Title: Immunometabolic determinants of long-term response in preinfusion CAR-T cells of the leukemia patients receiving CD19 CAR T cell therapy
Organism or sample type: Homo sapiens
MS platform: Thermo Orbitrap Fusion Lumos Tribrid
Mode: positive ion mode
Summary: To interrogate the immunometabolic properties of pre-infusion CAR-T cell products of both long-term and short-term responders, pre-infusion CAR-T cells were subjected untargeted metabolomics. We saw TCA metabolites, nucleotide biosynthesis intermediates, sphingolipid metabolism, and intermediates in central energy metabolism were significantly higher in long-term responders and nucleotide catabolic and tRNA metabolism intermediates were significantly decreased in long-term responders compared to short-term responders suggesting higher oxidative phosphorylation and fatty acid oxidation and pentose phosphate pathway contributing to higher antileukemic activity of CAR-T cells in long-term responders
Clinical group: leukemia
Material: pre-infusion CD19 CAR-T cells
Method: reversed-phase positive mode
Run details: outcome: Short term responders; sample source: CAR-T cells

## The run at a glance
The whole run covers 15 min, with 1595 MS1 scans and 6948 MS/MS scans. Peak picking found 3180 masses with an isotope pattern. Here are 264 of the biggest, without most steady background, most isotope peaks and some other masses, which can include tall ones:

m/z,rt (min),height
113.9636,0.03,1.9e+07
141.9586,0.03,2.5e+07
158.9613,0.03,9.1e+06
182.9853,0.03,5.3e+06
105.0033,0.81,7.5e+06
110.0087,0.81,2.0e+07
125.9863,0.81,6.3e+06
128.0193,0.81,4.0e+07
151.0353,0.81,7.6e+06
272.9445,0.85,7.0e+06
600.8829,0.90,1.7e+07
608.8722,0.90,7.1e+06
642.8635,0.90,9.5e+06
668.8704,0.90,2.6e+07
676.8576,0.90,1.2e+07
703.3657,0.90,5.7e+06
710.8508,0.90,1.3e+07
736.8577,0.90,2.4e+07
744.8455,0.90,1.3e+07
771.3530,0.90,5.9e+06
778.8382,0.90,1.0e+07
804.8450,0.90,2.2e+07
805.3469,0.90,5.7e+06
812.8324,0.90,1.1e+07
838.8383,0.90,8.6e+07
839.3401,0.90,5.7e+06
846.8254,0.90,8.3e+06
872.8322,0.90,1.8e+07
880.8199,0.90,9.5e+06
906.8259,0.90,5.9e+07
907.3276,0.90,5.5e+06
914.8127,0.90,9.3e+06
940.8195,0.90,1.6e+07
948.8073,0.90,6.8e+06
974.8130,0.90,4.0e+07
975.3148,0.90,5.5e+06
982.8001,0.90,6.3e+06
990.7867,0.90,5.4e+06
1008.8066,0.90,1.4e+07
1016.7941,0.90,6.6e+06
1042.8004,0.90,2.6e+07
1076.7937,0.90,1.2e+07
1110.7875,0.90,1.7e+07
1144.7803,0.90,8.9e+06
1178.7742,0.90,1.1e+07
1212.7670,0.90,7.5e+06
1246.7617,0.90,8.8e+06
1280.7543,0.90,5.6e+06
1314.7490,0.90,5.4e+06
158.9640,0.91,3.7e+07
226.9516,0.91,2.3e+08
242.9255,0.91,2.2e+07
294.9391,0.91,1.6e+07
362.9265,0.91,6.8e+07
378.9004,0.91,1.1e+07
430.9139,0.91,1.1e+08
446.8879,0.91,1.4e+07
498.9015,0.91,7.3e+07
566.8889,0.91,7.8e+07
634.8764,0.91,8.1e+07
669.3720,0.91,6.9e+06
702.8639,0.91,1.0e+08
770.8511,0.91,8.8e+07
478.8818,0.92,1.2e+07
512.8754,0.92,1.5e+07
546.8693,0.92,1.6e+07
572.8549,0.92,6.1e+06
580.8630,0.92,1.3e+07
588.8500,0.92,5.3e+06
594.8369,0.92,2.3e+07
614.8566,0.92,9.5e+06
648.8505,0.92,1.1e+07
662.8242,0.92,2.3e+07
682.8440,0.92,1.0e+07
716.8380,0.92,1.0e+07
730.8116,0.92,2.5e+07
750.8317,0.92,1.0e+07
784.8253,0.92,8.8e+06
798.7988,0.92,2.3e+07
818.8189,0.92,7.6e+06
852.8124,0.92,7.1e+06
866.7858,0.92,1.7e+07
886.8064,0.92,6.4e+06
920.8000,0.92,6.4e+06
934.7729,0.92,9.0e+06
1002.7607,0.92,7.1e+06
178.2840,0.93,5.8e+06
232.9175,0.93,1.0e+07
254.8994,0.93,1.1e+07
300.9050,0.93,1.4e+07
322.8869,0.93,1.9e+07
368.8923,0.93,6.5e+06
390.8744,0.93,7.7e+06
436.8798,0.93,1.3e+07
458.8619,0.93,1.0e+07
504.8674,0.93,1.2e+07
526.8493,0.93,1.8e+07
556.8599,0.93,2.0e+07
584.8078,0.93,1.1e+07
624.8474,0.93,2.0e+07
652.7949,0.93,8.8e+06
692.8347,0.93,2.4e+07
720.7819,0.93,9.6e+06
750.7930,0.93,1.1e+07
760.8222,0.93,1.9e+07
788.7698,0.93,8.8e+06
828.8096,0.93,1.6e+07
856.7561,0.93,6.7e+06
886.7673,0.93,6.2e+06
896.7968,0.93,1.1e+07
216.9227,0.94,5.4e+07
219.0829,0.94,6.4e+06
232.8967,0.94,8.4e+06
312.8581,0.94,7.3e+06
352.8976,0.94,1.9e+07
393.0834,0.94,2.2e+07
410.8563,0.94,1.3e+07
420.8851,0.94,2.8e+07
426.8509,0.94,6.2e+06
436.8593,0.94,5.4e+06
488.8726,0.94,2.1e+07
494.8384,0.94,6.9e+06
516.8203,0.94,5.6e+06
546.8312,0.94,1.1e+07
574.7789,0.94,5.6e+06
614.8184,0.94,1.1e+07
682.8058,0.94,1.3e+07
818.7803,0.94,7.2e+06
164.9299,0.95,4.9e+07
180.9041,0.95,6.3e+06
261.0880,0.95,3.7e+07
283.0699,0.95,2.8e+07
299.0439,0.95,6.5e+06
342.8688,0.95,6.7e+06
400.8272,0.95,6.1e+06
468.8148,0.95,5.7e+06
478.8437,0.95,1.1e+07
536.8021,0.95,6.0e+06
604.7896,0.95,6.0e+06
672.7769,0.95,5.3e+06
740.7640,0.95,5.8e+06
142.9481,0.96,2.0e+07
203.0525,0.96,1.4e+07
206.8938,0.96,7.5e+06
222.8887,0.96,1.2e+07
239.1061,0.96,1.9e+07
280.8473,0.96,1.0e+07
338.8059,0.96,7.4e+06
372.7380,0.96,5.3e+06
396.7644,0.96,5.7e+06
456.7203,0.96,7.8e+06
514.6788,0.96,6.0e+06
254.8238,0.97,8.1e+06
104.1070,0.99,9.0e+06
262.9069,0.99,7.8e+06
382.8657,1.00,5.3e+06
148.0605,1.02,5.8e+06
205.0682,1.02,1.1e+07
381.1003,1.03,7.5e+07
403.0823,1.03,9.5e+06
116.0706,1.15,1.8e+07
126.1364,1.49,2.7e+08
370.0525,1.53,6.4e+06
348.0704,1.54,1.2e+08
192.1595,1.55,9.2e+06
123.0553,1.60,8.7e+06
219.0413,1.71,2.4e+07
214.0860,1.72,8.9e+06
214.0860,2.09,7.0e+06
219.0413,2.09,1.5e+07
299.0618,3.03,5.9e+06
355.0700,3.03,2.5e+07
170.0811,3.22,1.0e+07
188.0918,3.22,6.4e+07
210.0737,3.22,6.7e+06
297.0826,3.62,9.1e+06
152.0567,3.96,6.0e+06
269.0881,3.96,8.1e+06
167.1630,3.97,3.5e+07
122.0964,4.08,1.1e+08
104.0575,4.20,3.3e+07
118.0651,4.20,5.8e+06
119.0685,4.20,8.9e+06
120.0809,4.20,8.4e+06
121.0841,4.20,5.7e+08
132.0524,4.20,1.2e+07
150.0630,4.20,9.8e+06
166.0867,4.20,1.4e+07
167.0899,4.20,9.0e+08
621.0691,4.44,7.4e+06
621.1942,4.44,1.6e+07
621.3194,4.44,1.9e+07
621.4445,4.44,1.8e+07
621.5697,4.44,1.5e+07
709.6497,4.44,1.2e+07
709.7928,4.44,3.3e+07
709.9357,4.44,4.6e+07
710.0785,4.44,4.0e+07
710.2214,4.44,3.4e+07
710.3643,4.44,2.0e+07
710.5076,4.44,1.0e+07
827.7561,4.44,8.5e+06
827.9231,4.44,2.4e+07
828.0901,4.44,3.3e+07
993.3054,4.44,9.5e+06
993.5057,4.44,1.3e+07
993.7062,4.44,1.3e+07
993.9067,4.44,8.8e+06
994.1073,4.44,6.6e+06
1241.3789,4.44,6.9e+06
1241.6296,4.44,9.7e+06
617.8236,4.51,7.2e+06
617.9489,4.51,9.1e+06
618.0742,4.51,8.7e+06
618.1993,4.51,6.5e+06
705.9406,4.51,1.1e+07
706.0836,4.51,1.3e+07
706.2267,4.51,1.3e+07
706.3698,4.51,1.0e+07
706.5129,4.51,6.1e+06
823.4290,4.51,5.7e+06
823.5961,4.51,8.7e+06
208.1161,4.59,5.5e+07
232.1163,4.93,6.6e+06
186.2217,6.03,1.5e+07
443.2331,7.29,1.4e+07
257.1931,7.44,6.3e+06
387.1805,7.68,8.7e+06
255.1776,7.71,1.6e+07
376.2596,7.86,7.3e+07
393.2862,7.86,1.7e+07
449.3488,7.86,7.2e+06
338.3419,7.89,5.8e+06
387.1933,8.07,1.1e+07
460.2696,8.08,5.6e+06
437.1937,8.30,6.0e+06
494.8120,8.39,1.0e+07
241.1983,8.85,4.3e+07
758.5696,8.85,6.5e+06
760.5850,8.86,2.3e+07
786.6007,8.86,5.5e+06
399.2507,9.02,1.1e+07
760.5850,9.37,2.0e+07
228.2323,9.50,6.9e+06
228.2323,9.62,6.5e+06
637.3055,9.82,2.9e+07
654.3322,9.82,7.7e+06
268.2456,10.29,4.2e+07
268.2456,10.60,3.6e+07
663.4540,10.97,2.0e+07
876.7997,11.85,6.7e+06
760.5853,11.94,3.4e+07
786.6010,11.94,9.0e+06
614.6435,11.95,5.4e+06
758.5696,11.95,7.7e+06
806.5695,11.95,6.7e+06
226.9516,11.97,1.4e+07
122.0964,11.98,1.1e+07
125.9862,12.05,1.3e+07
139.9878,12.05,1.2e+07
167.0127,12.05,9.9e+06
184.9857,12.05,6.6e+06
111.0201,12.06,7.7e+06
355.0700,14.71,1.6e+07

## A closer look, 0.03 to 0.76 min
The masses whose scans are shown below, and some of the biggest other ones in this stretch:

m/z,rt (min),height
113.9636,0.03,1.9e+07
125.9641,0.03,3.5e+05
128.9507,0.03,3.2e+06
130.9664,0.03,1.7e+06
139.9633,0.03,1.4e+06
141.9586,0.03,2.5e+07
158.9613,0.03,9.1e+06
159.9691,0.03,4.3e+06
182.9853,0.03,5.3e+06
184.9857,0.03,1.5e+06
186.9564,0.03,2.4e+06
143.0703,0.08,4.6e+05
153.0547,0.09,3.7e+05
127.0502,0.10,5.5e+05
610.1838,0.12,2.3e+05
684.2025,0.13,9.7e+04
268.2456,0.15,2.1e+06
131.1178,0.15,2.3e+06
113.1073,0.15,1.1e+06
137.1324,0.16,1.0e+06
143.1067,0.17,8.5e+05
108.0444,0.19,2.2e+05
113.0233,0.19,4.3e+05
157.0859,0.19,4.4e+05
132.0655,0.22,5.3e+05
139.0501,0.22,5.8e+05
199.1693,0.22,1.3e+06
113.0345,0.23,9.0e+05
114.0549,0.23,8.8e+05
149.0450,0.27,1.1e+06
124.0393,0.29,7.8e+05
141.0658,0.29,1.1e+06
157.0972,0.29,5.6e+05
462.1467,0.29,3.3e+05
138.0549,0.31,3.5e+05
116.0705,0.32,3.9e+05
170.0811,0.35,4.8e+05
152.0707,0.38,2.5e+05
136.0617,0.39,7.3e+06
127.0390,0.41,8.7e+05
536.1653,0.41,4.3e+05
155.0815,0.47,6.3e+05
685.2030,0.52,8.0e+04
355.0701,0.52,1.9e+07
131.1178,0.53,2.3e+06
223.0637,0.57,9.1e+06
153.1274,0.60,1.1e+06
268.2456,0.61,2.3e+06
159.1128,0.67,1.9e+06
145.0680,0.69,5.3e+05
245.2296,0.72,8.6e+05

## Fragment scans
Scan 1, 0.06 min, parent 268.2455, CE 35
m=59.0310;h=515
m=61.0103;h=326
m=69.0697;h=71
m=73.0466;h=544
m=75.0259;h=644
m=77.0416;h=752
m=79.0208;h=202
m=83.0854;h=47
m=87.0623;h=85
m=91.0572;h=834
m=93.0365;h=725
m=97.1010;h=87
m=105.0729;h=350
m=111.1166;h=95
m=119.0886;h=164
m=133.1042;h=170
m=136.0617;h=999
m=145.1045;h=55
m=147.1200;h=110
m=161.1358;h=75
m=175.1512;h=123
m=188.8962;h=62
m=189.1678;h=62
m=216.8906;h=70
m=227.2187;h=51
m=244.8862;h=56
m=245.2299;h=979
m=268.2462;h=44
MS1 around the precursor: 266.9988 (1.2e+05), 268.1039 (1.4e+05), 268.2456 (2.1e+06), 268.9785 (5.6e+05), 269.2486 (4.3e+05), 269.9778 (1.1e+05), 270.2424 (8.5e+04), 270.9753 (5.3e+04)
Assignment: Formula: undetermined. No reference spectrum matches.

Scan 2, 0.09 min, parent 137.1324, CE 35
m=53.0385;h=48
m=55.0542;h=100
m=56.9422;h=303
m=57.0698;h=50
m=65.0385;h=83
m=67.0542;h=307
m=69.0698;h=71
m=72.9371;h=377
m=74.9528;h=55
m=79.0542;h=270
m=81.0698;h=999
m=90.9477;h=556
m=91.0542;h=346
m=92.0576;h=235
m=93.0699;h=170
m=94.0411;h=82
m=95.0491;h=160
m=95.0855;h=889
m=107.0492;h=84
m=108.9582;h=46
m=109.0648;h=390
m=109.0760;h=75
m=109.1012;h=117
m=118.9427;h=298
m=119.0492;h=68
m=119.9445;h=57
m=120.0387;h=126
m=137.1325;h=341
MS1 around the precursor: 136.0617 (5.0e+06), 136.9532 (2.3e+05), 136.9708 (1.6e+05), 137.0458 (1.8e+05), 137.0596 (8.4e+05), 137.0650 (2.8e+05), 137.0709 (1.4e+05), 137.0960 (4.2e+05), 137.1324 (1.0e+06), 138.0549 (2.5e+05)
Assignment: The ion is C10H17+. (p = 1.00).
Fragment ions:
- 137.1325: C10H17+ precursor
- 109.1012: C8H13+ loss of C2H4
- 95.0855: C7H11+ loss of C3H6
- 93.0699: C7H9+ loss of C3H8
- 81.0698: C6H9+ loss of C4H8
- 79.0542: C6H7+ loss of C4H10
- 69.0698: C5H9+ loss of C5H8
- 67.0542: C5H7+ loss of C5H10
- 65.0385: C5H5+ loss of C5H12
- 57.0698: C4H9+ loss of C6H8
- 55.0542: C4H7+ loss of C6H10
- 53.0385: C4H5+ loss of C6H12
Ranked candidates for C10H16 [M+H]+:
- alpha-Pinene, CC1=CCC2CC1C2(C)C: 0.06
- Limonene, C=C(C)C1CC=C(C)CC1: 0.03
- CC1=CCC(C(C)C)C=C1: 0.03
- none of these: 0.88

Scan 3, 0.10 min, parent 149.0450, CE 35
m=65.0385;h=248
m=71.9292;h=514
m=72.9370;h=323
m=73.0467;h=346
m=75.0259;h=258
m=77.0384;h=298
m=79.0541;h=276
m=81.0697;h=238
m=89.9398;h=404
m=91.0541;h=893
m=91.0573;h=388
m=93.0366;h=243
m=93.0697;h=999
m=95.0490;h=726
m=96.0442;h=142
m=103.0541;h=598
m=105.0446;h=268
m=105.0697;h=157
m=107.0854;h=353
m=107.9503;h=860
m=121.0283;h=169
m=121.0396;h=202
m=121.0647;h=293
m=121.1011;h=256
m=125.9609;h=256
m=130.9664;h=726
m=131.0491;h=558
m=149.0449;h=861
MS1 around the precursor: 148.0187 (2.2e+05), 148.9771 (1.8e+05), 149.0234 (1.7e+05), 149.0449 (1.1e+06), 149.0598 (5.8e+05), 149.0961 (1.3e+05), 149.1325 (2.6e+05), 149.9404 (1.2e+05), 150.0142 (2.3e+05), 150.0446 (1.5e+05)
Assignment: Fragments with one fitting formula: 105.0446 C6H5N2+, 96.0442 C5H6NO+, 95.0490 C6H7O+, 79.0541 C6H7+, 77.0384 C6H5+. Formula: undetermined. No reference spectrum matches. The spectrum may be mixed.

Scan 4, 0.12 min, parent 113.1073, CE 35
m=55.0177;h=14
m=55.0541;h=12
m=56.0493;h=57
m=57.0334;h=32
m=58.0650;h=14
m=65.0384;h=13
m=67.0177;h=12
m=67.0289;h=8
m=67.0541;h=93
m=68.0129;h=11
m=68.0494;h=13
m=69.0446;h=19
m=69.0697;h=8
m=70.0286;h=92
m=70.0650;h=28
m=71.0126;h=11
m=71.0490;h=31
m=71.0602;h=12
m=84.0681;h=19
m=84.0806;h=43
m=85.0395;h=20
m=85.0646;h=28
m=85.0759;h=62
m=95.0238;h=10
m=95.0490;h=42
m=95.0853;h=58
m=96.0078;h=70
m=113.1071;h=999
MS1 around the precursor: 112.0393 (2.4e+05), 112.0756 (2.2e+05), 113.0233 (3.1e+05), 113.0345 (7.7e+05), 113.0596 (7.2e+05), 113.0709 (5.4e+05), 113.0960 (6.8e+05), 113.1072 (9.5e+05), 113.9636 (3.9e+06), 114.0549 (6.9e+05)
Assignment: Ion C6H13N2+, likely [M+H]+ of C6H12N2; structure open. The spectrum may be mixed.

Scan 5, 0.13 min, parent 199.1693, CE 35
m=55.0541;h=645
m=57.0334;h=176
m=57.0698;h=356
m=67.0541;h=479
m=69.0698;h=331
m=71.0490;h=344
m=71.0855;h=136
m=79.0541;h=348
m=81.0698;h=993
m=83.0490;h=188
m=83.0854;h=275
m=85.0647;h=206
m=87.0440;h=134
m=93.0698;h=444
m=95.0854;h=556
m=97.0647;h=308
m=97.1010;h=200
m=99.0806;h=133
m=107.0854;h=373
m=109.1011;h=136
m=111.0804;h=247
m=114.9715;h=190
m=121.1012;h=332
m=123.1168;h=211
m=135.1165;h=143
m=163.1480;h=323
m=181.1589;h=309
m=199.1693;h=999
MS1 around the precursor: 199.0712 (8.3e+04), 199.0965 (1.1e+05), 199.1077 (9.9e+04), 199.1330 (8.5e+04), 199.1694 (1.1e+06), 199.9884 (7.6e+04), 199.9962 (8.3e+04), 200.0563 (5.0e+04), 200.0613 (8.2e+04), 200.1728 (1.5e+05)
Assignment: The ion is C12H23O2+. (p = 1.00).
Fragment ions:
- 199.1693: C12H23O2+ precursor
- 181.1589: C12H21O+ loss of H2O
- 163.1480: C12H19+ loss of 2 H2O
- 135.1165: C10H15+
- 123.1168: C9H15+ loss of C3H8O2
- 121.1012: C9H13+
- 111.0804: C7H11O+ loss of C5H12O
- 109.1011: C8H13+ loss of C4H10O2
- 107.0854: C8H11+
- 99.0806: C6H11O+
- 97.1010: C7H13+
- 97.0647: C6H9O+
- 95.0854: C7H11+
- 93.0698: C7H9+
- 87.0440: C4H7O2+
- 85.0647: C5H9O+
- 83.0854: C6H11+
- 83.0490: C5H7O+
- 81.0698: C6H9+
- 79.0541: C6H7+
- 71.0855: C5H11+
- 71.0490: C4H7O+
- 69.0698: C5H9+
- 67.0541: C5H7+
- 57.0698: C4H9+
- 57.0334: C3H5O+
- 55.0541: C4H7+

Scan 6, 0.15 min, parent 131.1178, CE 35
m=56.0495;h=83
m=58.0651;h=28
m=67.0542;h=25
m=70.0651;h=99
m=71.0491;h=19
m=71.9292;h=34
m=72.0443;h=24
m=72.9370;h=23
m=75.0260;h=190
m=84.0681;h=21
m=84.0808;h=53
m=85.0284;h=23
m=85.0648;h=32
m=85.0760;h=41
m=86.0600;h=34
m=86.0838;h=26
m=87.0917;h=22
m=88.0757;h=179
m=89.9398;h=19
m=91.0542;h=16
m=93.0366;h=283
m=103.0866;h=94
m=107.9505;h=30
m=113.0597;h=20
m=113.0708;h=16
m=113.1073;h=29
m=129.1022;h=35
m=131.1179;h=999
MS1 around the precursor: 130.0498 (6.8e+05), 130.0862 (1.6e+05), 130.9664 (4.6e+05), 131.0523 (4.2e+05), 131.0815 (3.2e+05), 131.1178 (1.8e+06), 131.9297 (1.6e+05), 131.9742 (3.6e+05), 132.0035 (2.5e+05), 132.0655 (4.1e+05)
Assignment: The ion is C6H15N2O+. (p = 1.00). Class: Diazinanes. Possibly formed in the source.
Fragment ions:
- 131.1179: C6H15N2O+ precursor
- 113.1073: C6H13N2+ loss of H2O
- 103.0866: C4H11N2O+ loss of C2H4
- 88.0757: C4H10NO+ loss of C2H5N
- 87.0917: C4H11N2+ loss of C2H4O
- 86.0600: C4H8NO+ loss of C2H7N
- 85.0760: C4H9N2+ loss of C2H6O
- 85.0648: C5H9O+ loss of CH6N2
- 84.0808: C5H10N+ loss of CH5NO
- 72.0443: C3H6NO+ loss of C3H9N
- 71.0491: C4H7O+ loss of C2H8N2
- 70.0651: C4H8N+ loss of C2H7NO
- 67.0542: C5H7+
- 58.0651: C3H8N+ loss of C3H7NO
- 56.0495: C3H6N+ loss of C3H9NO

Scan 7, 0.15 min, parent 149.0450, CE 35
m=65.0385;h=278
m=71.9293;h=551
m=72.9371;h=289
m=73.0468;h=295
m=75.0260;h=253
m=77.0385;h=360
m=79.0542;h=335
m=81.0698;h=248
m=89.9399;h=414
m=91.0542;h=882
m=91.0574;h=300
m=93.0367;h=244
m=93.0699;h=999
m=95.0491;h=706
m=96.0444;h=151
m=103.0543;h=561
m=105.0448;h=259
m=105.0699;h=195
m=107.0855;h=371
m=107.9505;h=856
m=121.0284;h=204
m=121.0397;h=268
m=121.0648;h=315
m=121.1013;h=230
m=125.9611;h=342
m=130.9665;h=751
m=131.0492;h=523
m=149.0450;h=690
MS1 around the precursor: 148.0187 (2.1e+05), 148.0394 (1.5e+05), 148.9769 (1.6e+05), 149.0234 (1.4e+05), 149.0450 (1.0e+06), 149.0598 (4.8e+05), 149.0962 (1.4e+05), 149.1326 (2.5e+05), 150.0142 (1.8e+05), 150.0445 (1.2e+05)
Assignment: Best ion formula, uncertain: C5H9O5+. This spectrum alone may not be enough to confirm it. Much of the strong signal is not assigned to this ion. The spectrum may be mixed.

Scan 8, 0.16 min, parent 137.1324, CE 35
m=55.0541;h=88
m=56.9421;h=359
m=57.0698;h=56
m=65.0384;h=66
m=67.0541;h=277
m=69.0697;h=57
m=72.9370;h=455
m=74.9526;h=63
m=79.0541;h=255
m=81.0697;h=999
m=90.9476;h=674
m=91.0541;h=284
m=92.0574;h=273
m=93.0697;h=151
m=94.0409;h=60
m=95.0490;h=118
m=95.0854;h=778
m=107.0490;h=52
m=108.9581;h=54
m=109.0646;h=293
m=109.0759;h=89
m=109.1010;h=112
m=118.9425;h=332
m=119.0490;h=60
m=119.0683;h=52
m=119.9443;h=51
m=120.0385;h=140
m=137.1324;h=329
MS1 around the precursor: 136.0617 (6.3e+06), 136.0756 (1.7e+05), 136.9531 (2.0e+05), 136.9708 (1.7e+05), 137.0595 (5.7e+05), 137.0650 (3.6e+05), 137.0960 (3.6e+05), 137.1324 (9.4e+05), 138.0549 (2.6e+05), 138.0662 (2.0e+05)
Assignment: The ion is C10H17+. The spectrum may be mixed.

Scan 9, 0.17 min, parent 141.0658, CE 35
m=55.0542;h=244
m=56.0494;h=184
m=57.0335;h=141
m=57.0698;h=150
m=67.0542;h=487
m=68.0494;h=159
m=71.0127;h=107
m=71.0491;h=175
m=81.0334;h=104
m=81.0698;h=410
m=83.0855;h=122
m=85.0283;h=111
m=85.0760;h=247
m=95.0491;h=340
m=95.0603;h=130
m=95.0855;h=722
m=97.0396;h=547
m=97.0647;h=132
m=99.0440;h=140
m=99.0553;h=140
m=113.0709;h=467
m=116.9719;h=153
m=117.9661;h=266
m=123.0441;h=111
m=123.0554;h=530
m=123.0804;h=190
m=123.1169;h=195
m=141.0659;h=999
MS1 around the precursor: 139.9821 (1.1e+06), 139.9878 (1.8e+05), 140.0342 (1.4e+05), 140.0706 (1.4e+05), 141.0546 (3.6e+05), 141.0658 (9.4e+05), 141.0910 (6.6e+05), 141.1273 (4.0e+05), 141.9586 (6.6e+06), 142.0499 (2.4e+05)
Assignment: The ion is C6H9N2O2+. (p = 0.95) The spectrum may be mixed.
Fragment ions:
- 141.0659: C6H9N2O2+ precursor
- 123.0554: C6H7N2O+ loss of H2O
- 113.0709: C5H9N2O+ loss of CO
- 99.0553: C4H7N2O+ loss of C2H2O
- 97.0396: C4H5N2O+ loss of C2H4O
- 95.0603: C5H7N2+ loss of CH2O2
- 85.0760: C4H9N2+ loss of C2O2
- 85.0283: C4H5O2+ loss of C2H4N2
- 81.0334: C5H5O+ loss of CH4N2O
- 71.0491: C4H7O+ loss of C2H2N2O
- 71.0127: C3H3O2+ loss of C3H6N2
- 68.0494: C4H6N+ loss of C2H3NO2
- 67.0542: C5H7+ loss of CH2N2O2
- 57.0698: C4H9+ loss of C2N2O2
- 57.0335: C3H5O+ loss of C3H4N2O
- 56.0494: C3H6N+ loss of C3H3NO2
- 55.0542: C4H7+ loss of C2H2N2O2

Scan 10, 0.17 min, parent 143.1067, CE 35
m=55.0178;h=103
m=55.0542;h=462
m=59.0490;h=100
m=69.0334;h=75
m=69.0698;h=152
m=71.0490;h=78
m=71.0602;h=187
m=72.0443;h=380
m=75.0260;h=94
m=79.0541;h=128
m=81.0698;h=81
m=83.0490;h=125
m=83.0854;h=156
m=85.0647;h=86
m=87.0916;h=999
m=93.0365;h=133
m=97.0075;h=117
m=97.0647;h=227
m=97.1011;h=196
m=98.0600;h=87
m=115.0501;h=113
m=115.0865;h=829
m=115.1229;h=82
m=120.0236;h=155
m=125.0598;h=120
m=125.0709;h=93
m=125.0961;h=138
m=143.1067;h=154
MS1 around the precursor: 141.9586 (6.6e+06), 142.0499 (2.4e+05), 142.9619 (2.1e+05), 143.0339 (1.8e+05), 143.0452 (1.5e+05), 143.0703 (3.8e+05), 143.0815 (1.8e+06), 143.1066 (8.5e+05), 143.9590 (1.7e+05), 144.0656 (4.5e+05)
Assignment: Ion C8H15O2+, likely [M+H]+ of C8H14O2; structure open. Much of the strong signal is not assigned to this ion. The spectrum may be mixed.

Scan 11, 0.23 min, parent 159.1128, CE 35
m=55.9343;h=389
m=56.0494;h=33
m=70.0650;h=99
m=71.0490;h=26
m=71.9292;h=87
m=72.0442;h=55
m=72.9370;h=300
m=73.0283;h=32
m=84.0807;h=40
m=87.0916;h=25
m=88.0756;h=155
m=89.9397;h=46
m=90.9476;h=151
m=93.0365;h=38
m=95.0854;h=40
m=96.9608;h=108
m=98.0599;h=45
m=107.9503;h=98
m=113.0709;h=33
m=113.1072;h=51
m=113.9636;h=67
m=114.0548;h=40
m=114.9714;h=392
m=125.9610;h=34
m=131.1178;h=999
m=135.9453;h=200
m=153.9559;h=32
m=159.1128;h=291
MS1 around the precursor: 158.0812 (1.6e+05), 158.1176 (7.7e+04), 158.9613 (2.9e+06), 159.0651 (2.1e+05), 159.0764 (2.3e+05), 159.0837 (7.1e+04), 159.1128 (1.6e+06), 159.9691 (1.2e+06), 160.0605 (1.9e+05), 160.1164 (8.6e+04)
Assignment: Tentatively 4-(2-hydroxyethyl)piperazine-1-carbaldehyde, O=CN1CCN(CCO)CC1 or a related isomer (C7H14N2O2, [M+H]+). Much of the strong signal is not assigned to this ion. The spectrum may be mixed.

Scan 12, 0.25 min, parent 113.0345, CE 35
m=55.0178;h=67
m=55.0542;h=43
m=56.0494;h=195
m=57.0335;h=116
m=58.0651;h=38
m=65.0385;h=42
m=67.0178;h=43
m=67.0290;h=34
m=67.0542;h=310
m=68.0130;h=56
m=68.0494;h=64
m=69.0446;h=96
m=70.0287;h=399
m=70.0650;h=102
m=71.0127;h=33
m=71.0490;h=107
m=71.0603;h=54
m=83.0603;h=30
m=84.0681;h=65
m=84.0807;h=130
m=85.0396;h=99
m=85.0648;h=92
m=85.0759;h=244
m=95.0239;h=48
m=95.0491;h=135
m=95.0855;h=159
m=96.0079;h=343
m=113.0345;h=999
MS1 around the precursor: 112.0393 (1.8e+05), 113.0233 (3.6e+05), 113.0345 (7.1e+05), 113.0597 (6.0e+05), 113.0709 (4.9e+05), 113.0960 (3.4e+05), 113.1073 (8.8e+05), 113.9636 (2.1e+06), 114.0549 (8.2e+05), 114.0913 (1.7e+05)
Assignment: Tentatively Uracil, O=c1cc[nH]c(=O)[nH]1 (C4H4N2O2, [M+H]+). The spectrum may be mixed.

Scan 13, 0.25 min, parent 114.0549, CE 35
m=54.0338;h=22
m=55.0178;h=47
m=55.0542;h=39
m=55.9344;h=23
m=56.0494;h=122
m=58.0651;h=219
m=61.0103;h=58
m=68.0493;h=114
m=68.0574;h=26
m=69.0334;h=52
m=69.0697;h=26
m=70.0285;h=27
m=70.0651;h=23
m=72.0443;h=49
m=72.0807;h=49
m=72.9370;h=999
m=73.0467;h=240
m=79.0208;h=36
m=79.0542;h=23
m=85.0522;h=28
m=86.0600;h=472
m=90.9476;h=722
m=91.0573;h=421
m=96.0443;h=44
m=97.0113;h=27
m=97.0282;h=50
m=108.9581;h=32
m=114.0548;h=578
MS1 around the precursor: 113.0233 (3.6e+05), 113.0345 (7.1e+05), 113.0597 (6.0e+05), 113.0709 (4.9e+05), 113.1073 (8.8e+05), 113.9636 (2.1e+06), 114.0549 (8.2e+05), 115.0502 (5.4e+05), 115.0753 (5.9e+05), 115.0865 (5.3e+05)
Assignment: The ion is C5H8NO2+. A better scan would help confirm this. The spectrum may be mixed.

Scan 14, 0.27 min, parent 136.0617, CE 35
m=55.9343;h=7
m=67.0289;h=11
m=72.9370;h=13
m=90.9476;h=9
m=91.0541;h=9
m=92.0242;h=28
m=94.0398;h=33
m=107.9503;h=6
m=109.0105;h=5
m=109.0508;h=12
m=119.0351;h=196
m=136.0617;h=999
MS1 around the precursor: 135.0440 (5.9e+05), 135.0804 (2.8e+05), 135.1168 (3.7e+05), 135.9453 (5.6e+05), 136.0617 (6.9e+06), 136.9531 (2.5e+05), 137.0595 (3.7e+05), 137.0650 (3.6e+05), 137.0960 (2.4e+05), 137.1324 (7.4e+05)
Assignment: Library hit: Adenine; C5H5N5; [M+H]+; c12nc[nH]c1ncnc2N. (Organoheterocyclic compounds > Imidazopyrimidines).
Fragment ions:
- 136.0617: C5H6N5+ precursor
- 119.0351: C5H3N4+ loss of NH3
- 109.0508: C4H5N4+ loss of HCN
- 94.0398: C4H4N3+ loss of CH2N2
- 92.0242: C4H2N3+ loss of CH4N2
- 67.0289: C3H3N2+ loss of C2H3N3

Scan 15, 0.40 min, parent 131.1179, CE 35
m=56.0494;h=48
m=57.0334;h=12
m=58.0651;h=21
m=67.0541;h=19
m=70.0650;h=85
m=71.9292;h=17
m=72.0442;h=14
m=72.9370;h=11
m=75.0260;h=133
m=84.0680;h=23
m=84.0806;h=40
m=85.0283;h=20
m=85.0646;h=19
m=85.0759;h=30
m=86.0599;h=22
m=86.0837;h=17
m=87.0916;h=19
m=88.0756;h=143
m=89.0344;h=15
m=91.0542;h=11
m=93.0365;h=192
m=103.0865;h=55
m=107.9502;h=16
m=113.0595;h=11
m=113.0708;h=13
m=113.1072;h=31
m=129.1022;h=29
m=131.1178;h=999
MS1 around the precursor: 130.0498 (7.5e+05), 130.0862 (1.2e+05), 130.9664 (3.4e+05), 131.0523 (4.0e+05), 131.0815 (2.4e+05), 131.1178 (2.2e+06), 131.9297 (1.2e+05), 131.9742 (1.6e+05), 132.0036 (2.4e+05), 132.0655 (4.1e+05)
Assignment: The ion is C6H15N2O+. (p = 1.00). Class: Diazinanes. Possibly formed in the source.
Fragment ions:
- 131.1178: C6H15N2O+ precursor
- 113.1072: C6H13N2+ loss of H2O
- 103.0865: C4H11N2O+ loss of C2H4
- 88.0756: C4H10NO+ loss of C2H5N
- 87.0916: C4H11N2+ loss of C2H4O
- 86.0599: C4H8NO+ loss of C2H7N
- 85.0759: C4H9N2+ loss of C2H6O
- 85.0646: C5H9O+ loss of CH6N2
- 84.0806: C5H10N+ loss of CH5NO
- 72.0442: C3H6NO+ loss of C3H9N
- 70.0650: C4H8N+ loss of C2H7NO
- 67.0541: C5H7+
- 58.0651: C3H8N+ loss of C3H7NO
- 57.0334: C3H5O+ loss of C3H10N2
- 56.0494: C3H6N+ loss of C3H9NO

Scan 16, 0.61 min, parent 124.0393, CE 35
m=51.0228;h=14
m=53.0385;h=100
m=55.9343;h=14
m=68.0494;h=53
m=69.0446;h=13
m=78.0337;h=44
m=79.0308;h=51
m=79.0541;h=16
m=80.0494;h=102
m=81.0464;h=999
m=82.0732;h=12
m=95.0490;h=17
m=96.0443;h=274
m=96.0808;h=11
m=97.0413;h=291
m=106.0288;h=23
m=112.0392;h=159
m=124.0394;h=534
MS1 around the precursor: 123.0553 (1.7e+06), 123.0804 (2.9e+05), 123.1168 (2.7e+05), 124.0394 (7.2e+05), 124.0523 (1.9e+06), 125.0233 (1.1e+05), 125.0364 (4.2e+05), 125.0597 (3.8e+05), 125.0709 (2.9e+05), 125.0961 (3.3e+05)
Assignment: Ion C6H6NO2+, likely [M+H]+ of C6H5NO2; structure open. The spectrum may be mixed.

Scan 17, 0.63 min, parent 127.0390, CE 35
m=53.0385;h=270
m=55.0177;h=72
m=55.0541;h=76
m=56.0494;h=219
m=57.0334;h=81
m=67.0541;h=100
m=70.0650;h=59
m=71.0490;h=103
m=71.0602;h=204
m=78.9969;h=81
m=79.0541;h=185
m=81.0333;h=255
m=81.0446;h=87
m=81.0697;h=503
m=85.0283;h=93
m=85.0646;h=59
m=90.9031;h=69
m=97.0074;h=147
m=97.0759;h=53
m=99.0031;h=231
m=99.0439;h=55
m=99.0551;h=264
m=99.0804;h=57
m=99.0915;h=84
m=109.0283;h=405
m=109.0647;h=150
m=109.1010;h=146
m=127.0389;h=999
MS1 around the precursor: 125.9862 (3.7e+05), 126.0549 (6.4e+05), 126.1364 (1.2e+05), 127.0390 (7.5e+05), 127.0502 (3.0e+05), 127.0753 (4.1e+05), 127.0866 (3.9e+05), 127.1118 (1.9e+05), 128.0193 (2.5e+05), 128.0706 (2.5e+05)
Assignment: Mass differences fit H2O to 109.0283, CH2O2 to 81.0333, C2H2O3 to 53.0385. Fragments with one fitting formula: 109.0283 C6H5O2+, 99.0439 C5H7O2+, 85.0283 C4H5O2+, 81.0446 C4H5N2+, 81.0333 C5H5O+, 79.0541 C6H7+, 71.0490 C4H7O+, 67.0541 C5H7+, 57.0334 C3H5O+, 55.0541 C4H7+, 55.0177 C3H3O+, 53.0385 C4H5+. Formula: undetermined. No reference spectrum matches. The spectrum may be mixed.

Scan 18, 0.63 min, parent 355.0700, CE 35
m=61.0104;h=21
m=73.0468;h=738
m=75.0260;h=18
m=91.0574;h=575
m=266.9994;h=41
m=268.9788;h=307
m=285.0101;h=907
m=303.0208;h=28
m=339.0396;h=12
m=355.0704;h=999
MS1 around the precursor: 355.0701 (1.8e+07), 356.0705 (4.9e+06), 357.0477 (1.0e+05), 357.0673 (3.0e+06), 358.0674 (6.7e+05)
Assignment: Reads as siloxane background ion. (p = 0.95)

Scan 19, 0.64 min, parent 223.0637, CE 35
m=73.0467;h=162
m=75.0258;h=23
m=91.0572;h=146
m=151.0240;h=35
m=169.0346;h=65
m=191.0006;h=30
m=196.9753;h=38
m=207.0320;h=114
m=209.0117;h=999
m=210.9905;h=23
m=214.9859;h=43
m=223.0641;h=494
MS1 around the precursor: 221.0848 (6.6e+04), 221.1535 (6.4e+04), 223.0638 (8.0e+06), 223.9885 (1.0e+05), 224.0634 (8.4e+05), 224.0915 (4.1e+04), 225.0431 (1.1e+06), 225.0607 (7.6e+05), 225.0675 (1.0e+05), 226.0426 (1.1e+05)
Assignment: Reads as metal adduct ion. (p = 0.55)

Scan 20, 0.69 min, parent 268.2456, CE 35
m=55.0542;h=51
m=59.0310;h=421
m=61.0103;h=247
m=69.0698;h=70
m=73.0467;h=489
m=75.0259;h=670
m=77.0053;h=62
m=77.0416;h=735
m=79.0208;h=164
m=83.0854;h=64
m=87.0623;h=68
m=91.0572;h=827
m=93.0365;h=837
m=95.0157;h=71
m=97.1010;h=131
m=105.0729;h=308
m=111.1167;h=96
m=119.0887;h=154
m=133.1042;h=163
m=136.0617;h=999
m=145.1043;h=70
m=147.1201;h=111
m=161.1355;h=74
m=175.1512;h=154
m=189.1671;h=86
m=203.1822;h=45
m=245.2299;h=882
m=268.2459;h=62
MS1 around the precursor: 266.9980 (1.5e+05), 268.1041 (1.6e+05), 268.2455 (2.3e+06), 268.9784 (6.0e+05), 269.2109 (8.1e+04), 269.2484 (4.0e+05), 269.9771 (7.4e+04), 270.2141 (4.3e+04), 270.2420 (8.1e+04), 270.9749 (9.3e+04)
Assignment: Fragments with one fitting formula: 55.0542 C4H7+. Formula: undetermined. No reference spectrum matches.

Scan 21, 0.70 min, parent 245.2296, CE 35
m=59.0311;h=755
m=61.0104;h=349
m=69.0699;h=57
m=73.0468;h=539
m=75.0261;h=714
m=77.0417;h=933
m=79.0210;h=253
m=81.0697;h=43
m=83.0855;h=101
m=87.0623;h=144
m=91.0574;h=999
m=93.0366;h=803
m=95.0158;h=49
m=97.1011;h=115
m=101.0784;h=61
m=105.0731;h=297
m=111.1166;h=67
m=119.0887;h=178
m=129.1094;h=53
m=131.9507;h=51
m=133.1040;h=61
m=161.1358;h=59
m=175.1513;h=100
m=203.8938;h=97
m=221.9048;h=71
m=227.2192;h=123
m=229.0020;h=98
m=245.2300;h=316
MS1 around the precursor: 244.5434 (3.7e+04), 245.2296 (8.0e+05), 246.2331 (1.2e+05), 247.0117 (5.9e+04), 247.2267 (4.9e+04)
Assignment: Mass differences fit H2O to 227.2192. Formula: undetermined. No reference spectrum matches.

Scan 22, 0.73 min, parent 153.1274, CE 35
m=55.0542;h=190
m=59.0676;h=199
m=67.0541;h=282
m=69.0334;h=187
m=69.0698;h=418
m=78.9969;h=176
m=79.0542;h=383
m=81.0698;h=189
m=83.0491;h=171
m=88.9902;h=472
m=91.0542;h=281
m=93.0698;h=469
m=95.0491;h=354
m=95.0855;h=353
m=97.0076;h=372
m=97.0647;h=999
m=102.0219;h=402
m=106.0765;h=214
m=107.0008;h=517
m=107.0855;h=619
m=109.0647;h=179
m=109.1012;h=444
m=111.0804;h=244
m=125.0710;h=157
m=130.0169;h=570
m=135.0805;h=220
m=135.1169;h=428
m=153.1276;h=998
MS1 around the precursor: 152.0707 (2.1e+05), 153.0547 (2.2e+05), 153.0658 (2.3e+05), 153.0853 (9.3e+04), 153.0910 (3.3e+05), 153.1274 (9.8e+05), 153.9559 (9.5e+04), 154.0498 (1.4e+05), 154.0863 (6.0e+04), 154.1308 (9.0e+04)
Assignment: Ion C10H17O+, likely [M+H]+ of C10H16O; structure open. (p = 0.71) The spectrum may be mixed.
Fragment ions:
- 153.1276: C10H17O+ precursor
- 135.1169: C10H15+ loss of H2O
- 111.0804: C7H11O+ loss of C3H6
- 109.1012: C8H13+ loss of C2H4O
- 109.0647: C7H9O+ loss of C3H8
- 107.0855: C8H11+ loss of C2H6O
- 97.0647: C6H9O+ loss of C4H8
- 95.0855: C7H11+ loss of C3H6O
- 95.0491: C6H7O+ loss of C4H10
- 93.0698: C7H9+ loss of C3H8O
- 91.0542: C7H7+
- 83.0491: C5H7O+ loss of C5H10
- 81.0698: C6H9+ loss of C4H8O
- 79.0542: C6H7+ loss of C4H10O
- 69.0698: C5H9+ loss of C5H8O
- 69.0334: C4H5O+ loss of C6H12
- 67.0541: C5H7+ loss of C5H10O
- 55.0542: C4H7+ loss of C6H10O
Ranked candidates for C10H16O [M+H]+:
- Pulegone, CC(C)=C1CCC(C)CC1=O: 0.22
- dihydrocarvone, C=C(C)C1CCC(C)C(=O)C1: 0.08
- Pinanone, CC1C(=O)CC2CC1C2(C)C: 0.03
- Hexetone, CC1=CC(=O)CC(C(C)C)C1: 0.03
- none of these: 0.64

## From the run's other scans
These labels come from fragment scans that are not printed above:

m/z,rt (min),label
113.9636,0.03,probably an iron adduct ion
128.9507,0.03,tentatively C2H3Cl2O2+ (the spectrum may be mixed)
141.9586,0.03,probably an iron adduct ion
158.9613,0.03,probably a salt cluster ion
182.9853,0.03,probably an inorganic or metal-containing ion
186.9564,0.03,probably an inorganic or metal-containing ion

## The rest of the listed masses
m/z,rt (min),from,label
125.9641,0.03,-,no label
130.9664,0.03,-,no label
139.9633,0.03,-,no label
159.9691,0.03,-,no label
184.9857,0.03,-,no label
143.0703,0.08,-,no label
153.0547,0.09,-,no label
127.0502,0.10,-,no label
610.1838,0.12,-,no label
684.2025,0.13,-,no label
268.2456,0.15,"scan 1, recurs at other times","no label (perhaps background, or a peak's tail)"
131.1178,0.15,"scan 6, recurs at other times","C6H15N2O+ (perhaps background, or a peak's tail)"
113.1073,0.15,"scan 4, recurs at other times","probably C6H12N2 [M+H]+ (the spectrum may be mixed) (perhaps background, or a peak's tail)"
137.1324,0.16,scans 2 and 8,C10H17+
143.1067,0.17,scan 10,probably C8H14O2 [M+H]+ (the spectrum may be mixed)
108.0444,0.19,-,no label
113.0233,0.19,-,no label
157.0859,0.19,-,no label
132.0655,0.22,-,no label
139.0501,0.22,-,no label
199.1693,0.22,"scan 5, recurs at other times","C12H23O2+ (perhaps background, or a peak's tail)"
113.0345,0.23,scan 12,"tentatively Uracil, C4H4N2O2 [M+H]+ (the spectrum may be mixed)"
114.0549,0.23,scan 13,probably C5H8NO2+ (the spectrum may be mixed)
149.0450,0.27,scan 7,tentatively C5H9O5+ (the spectrum may be mixed)
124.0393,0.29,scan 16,probably C6H5NO2 [M+H]+ (the spectrum may be mixed)
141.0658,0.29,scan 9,C6H9N2O2+ (the spectrum may be mixed)
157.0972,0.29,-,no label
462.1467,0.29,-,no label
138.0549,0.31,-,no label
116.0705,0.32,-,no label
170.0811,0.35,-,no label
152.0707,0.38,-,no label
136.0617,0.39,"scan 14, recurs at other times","putatively Adenine, C5H5N5 [M+H]+ (perhaps background, or a peak's tail)"
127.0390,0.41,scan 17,no label
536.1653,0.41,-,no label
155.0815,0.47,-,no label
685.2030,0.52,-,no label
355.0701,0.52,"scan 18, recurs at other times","probably a siloxane background ion (perhaps background, or a peak's tail)"
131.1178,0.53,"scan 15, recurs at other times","C6H15N2O+ (perhaps background, or a peak's tail)"
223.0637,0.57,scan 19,probably a metal adduct ion
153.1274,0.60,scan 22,probably C10H16O [M+H]+ (the spectrum may be mixed)
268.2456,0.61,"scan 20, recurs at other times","no label (perhaps background, or a peak's tail)"
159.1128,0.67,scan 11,"tentatively 4-(2-hydroxyethyl)piperazine-1-carbaldehyde or an isomer, C7H14N2O2 [M+H]+ (the spectrum may be mixed), usually a lab contaminant"
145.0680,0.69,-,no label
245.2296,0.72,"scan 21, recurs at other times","no label (perhaps background, or a peak's tail)"